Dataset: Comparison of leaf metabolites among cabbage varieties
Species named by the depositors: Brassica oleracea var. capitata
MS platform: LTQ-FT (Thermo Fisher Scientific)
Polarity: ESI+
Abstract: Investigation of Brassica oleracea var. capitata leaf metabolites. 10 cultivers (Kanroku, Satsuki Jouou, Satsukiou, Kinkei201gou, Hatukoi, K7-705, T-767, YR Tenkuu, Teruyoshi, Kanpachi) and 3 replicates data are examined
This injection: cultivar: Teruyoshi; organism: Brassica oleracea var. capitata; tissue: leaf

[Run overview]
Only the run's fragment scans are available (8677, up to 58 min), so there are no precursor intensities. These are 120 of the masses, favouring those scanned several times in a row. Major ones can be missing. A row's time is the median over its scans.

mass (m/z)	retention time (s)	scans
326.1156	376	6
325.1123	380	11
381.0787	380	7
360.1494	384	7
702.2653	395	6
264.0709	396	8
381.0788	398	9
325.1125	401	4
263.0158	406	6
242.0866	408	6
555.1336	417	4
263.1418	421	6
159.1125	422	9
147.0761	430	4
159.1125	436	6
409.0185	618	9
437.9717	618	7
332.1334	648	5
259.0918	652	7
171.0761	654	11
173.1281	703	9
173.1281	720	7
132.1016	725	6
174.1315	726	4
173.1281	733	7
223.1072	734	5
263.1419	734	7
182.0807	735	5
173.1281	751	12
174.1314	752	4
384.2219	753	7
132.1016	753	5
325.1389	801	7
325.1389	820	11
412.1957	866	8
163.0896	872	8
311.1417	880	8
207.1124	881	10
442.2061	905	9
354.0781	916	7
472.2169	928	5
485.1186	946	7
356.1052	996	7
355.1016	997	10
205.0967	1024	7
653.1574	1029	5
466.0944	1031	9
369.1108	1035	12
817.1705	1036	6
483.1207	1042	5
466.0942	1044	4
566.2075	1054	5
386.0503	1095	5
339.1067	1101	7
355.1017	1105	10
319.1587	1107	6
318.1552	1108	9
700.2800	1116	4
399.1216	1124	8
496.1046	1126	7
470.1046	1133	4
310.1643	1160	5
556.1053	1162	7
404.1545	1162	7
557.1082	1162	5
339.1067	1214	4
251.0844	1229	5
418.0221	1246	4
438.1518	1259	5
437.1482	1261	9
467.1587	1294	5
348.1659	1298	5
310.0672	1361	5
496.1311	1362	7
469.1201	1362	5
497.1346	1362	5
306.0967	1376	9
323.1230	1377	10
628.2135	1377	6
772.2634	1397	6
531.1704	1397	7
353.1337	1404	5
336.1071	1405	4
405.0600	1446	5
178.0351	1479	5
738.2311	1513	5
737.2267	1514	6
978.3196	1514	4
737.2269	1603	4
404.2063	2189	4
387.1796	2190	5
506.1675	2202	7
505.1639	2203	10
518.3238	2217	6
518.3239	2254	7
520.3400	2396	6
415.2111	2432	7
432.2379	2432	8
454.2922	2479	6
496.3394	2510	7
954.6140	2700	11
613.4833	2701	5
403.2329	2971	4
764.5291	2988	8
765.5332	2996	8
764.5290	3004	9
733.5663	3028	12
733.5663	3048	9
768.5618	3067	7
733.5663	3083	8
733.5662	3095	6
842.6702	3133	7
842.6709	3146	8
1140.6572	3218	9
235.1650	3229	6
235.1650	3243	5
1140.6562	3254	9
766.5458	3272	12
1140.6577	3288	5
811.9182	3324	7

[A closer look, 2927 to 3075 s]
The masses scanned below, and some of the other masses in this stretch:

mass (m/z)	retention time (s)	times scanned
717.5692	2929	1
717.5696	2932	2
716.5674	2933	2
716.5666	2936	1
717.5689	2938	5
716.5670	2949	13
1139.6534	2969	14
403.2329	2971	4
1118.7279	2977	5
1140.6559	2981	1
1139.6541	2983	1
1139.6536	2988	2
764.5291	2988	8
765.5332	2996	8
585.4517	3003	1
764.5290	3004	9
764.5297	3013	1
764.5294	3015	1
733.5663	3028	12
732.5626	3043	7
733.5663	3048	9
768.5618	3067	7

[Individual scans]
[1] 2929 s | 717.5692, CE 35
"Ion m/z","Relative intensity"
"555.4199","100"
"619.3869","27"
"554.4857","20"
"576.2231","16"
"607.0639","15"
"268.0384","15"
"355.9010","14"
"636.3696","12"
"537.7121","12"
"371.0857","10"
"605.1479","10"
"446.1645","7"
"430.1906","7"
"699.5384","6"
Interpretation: Best ion formula, uncertain: C40H78NO9+. What was isolated is the M+1 isotope of that ion.

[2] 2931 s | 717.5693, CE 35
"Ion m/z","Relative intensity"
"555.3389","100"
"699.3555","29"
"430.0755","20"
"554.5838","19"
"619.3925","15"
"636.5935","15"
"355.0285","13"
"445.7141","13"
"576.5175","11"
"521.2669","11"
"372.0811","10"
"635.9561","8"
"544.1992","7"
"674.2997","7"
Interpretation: Best ion formula, uncertain: C40H78NO9+. What was isolated is the M+1 isotope of that ion.

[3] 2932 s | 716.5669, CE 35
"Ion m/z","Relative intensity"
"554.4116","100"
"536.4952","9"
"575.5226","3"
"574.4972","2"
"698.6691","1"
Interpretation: Best ion formula, uncertain: C40H78NO9+. Some main peaks are unassigned, so the spectrum may be mixed.

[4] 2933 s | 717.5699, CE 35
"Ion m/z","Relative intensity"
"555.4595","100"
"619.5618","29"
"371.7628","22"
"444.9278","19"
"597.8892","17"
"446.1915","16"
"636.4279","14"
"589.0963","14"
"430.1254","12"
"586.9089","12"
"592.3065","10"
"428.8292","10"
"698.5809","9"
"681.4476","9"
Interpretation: Best ion formula, uncertain: C40H78NO9+. What was isolated is the M+1 isotope of that ion.

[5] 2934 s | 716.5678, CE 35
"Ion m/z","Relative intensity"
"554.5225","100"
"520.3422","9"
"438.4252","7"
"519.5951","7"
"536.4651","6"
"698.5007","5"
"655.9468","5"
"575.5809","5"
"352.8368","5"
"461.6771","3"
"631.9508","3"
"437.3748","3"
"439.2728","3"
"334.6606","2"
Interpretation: Best ion formula, uncertain: C40H78NO9+. A better scan would help confirm this.
Peak assignments: 575.5809: C39H75O2+ | 536.4651: C33H62NO4+

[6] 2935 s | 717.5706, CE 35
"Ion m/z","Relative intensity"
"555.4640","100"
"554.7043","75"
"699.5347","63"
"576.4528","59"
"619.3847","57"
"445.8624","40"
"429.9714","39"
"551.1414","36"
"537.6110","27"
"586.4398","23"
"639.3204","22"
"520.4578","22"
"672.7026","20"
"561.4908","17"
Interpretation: Best ion formula, uncertain: C40H78NO9+. What was isolated is the M+1 isotope of that ion.

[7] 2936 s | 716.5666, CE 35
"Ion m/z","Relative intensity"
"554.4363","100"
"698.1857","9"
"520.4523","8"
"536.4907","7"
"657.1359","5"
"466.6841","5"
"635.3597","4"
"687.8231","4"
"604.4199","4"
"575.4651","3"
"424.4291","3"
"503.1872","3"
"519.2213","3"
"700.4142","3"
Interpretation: Best ion formula, uncertain: C40H78NO9+. A better scan would help confirm this.
Peak assignments: 554.4363: C32H60NO6+ | 520.4523: C29H62NO6+

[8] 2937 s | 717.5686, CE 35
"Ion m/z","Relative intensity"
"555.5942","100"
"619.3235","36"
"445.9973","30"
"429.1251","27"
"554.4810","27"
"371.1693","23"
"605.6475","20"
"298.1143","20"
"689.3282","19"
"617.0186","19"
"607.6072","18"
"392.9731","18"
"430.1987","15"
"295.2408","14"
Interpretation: Best ion formula, uncertain: C40H78NO9+. What was isolated is the M+1 isotope of that ion.

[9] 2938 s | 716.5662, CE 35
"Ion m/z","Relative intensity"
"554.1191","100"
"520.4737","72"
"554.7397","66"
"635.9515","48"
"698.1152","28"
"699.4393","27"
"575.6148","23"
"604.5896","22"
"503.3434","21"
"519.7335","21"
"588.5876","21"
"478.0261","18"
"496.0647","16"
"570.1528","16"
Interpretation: Best ion formula, uncertain: C40H78NO9+. A better scan would help confirm this. Some main peaks are unassigned, so the spectrum may be mixed.

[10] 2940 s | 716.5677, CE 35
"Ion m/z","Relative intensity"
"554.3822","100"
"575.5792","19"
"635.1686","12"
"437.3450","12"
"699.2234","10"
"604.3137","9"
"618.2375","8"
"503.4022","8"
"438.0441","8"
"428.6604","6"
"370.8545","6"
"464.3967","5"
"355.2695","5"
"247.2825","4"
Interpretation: Best ion formula, uncertain: C40H78NO9+. A better scan would help confirm this. Some main peaks are unassigned, so the spectrum may be mixed.

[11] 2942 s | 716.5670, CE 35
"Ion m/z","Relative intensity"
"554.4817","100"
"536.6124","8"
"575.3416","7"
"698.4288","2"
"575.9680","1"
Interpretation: Best ion formula, uncertain: C40H78NO9+. A better scan would help confirm this.
Peak assignments: 554.4817: C33H64NO5+

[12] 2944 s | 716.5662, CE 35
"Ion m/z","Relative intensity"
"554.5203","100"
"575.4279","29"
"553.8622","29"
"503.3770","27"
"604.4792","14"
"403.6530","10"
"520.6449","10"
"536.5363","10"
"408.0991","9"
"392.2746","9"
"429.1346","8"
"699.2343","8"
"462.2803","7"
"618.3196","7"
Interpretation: Best ion formula, uncertain: C40H78NO9+. A better scan would help confirm this.

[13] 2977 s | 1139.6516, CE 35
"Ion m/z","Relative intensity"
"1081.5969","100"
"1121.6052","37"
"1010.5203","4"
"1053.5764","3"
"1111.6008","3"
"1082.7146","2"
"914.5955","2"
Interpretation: [M+K]+ of C60H92N8O11; a weak lead is Aureobasidin A, CCC(C)C1NC(=O)C2CCCN2C(=O)C(Cc2ccccc2)N(C)C(=O)C(Cc2ccccc2)NC(=O)C(C(C)C)N(C)C(=O)C(C(C)CC)OC(=O)C(C(C)(C)O)N(C)C(=O)C(CC(C)C)NC(=O)C(C(C)C)N(C)C1=O or something close to it. Another ion of the same compound would help confirm this.
Peak assignments: 1081.5969: C58H86KN6O11+ loss of C2H6N2 | 1010.5203: C54H77KN5O11+

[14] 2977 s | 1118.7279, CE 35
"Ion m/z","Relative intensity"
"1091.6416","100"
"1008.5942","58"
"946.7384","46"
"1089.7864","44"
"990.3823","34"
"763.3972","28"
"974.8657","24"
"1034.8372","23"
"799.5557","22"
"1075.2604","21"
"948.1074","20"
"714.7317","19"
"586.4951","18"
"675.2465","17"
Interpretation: Best ion formula, uncertain: C60H96N9O11+. Another ion of the same compound would help confirm this. Some main peaks are unassigned, so the spectrum may be mixed.

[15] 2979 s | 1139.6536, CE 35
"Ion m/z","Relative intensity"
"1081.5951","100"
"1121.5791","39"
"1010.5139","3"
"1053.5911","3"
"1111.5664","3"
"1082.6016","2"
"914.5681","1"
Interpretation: Likely Aureobasidin A, CCC(C)C1NC(=O)C2CCCN2C(=O)C(Cc2ccccc2)N(C)C(=O)C(Cc2ccccc2)NC(=O)C(C(C)C)N(C)C(=O)C(C(C)CC)OC(=O)C(C(C)(C)O)N(C)C(=O)C(CC(C)C)NC(=O)C(C(C)C)N(C)C1=O or a close isomer (C60H92N8O11, [M+K]+). Another ion of the same compound would help confirm this.
Peak assignments: 1081.5951: C58H86KN6O11+ loss of C2H6N2

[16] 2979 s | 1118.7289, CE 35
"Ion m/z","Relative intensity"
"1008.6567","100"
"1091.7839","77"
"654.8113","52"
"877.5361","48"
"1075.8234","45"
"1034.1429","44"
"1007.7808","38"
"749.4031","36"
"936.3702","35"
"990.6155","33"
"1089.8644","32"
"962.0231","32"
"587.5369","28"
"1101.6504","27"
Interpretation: Best ion formula, uncertain: C60H96N9O11+. Another ion of the same compound would help confirm this. Some main peaks are unassigned, so the spectrum may be mixed.

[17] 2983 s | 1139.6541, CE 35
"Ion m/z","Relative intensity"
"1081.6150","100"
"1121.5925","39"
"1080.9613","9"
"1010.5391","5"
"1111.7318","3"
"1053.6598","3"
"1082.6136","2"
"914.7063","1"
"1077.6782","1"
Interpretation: [M+K]+ of C60H92N8O11; a weak lead is Aureobasidin A, CCC(C)C1NC(=O)C2CCCN2C(=O)C(Cc2ccccc2)N(C)C(=O)C(Cc2ccccc2)NC(=O)C(C(C)C)N(C)C(=O)C(C(C)CC)OC(=O)C(C(C)(C)O)N(C)C(=O)C(CC(C)C)NC(=O)C(C(C)C)N(C)C1=O or something close to it. Another ion of the same compound would help confirm this.

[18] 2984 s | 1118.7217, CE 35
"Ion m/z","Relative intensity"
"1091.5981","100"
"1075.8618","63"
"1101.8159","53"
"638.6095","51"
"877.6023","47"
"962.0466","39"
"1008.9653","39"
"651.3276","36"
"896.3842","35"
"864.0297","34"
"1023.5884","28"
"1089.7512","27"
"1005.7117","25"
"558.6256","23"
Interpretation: Best ion formula, uncertain: C60H96N9O11+. Another ion of the same compound would help confirm this. Some main peaks are unassigned, so the spectrum may be mixed.

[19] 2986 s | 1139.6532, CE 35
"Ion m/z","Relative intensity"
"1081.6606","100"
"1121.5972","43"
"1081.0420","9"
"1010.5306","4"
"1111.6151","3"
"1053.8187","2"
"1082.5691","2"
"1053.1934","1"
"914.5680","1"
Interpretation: [M+K]+ of C60H92N8O11; a weak lead is Aureobasidin A, CCC(C)C1NC(=O)C2CCCN2C(=O)C(Cc2ccccc2)N(C)C(=O)C(Cc2ccccc2)NC(=O)C(C(C)C)N(C)C(=O)C(C(C)CC)OC(=O)C(C(C)(C)O)N(C)C(=O)C(CC(C)C)NC(=O)C(C(C)C)N(C)C1=O or something close to it. Another ion of the same compound would help confirm this.

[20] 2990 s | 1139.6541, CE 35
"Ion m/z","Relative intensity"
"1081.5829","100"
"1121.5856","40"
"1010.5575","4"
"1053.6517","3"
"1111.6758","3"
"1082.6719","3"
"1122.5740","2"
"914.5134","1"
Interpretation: [M+K]+ of C60H92N8O11; a weak lead is Aureobasidin A, CCC(C)C1NC(=O)C2CCCN2C(=O)C(Cc2ccccc2)N(C)C(=O)C(Cc2ccccc2)NC(=O)C(C(C)C)N(C)C(=O)C(C(C)CC)OC(=O)C(C(C)(C)O)N(C)C(=O)C(CC(C)C)NC(=O)C(C(C)C)N(C)C1=O or something close to it. Another ion of the same compound would help confirm this.

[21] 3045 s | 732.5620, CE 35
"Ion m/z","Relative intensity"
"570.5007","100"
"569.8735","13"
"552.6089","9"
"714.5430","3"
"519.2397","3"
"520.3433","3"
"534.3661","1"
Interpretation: Best ion formula, uncertain: C40H78NO10+.

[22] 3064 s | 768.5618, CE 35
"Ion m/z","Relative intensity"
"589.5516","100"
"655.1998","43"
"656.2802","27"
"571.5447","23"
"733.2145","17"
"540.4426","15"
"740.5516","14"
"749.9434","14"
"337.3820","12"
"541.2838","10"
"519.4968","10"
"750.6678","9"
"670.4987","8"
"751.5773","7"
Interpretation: Best ion formula, uncertain: C43H78NO10+. A better scan would help confirm this.
Peak assignments: 670.4987: C41H68NO6+ | 589.5516: C39H73O3+ | 571.5447: C39H71O2+ | 337.3820: C24H49+

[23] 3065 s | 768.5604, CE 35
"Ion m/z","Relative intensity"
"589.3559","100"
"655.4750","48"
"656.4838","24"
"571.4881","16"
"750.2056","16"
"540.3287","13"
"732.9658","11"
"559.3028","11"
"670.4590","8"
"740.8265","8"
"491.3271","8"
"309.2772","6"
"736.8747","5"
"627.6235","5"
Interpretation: Best ion formula, uncertain: C43H78NO10+. A better scan would help confirm this. Some main peaks are unassigned, so the spectrum may be mixed.

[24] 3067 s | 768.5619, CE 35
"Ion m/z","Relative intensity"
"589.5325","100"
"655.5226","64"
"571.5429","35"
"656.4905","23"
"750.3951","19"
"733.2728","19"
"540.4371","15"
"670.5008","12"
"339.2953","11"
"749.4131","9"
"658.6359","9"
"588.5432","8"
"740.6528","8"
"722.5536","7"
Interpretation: A weak lead: HexCer 37:4;O4, C43H77NO10, [M+H]+. A better scan would help confirm this.
Peak assignments: 722.5536: C42H76NO8+ loss of CH2O2 | 670.5008: C41H68NO6+ | 656.4905: C40H66NO6+ | 589.5325: C42H69O+ | 571.5429: C39H71O2+

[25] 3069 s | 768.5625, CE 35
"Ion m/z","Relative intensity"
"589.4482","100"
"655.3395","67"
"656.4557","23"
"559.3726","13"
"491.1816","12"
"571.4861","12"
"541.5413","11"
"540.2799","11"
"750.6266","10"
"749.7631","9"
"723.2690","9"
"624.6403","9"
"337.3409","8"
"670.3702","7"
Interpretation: A weak lead: HexCer 37:4;O4, C43H77NO10, [M+H]+. A better scan would help confirm this.
Peak assignments: 589.4482: C36H61O6+ | 571.4861: C41H63O+

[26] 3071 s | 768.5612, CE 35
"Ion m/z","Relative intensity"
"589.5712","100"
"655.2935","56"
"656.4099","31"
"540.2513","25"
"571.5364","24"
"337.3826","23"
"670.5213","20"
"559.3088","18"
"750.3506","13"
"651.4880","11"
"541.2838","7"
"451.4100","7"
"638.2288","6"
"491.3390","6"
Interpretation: Best ion formula, uncertain: C43H78NO10+. A better scan would help confirm this. Some main peaks are unassigned, so the spectrum may be mixed.

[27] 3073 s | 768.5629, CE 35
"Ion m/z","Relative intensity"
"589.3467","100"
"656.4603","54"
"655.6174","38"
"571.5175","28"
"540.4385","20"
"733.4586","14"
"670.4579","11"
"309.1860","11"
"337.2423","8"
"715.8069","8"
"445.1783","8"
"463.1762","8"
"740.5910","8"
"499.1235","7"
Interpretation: Best ion formula, uncertain: C43H78NO10+. A better scan would help confirm this. Some main peaks are unassigned, so the spectrum may be mixed.

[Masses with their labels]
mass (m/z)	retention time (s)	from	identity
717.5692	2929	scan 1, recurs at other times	perhaps an isotope peak of C40H78NO9+ (perhaps background, or a peak's tail)
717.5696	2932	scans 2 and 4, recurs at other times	perhaps an isotope peak of C40H78NO9+ (perhaps background, or a peak's tail)
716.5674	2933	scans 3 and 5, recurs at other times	tentatively C40H78NO9+ (the spectrum may be mixed) (perhaps background, or a peak's tail)
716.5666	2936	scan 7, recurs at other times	tentatively C40H78NO9+ (perhaps background, or a peak's tail)
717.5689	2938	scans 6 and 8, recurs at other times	perhaps an isotope peak of C40H78NO9+ (perhaps background, or a peak's tail)
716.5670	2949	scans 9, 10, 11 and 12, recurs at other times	tentatively C40H78NO9+ (the spectrum may be mixed) (perhaps background, or a peak's tail)
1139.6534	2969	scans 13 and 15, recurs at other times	likely Aureobasidin A or an isomer, C60H92N8O11 [M+K]+ (perhaps background, or a peak's tail)
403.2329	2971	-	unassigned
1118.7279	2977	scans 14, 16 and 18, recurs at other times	tentatively C60H96N9O11+ (the spectrum may be mixed) (perhaps background, or a peak's tail)
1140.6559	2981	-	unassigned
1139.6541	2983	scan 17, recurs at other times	tentatively Aureobasidin A or an isomer, C60H92N8O11 [M+K]+ (perhaps background, or a peak's tail)
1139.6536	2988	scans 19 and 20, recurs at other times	tentatively Aureobasidin A or an isomer, C60H92N8O11 [M+K]+ (perhaps background, or a peak's tail)
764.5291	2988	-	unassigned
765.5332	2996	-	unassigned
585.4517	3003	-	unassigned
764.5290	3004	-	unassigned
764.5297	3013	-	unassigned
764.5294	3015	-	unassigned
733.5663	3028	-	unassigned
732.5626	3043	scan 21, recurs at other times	tentatively C40H78NO10+ (perhaps background, or a peak's tail)
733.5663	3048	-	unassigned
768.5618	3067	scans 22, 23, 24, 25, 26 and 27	tentatively HexCer 37:4;O4, C43H77NO10 [M+H]+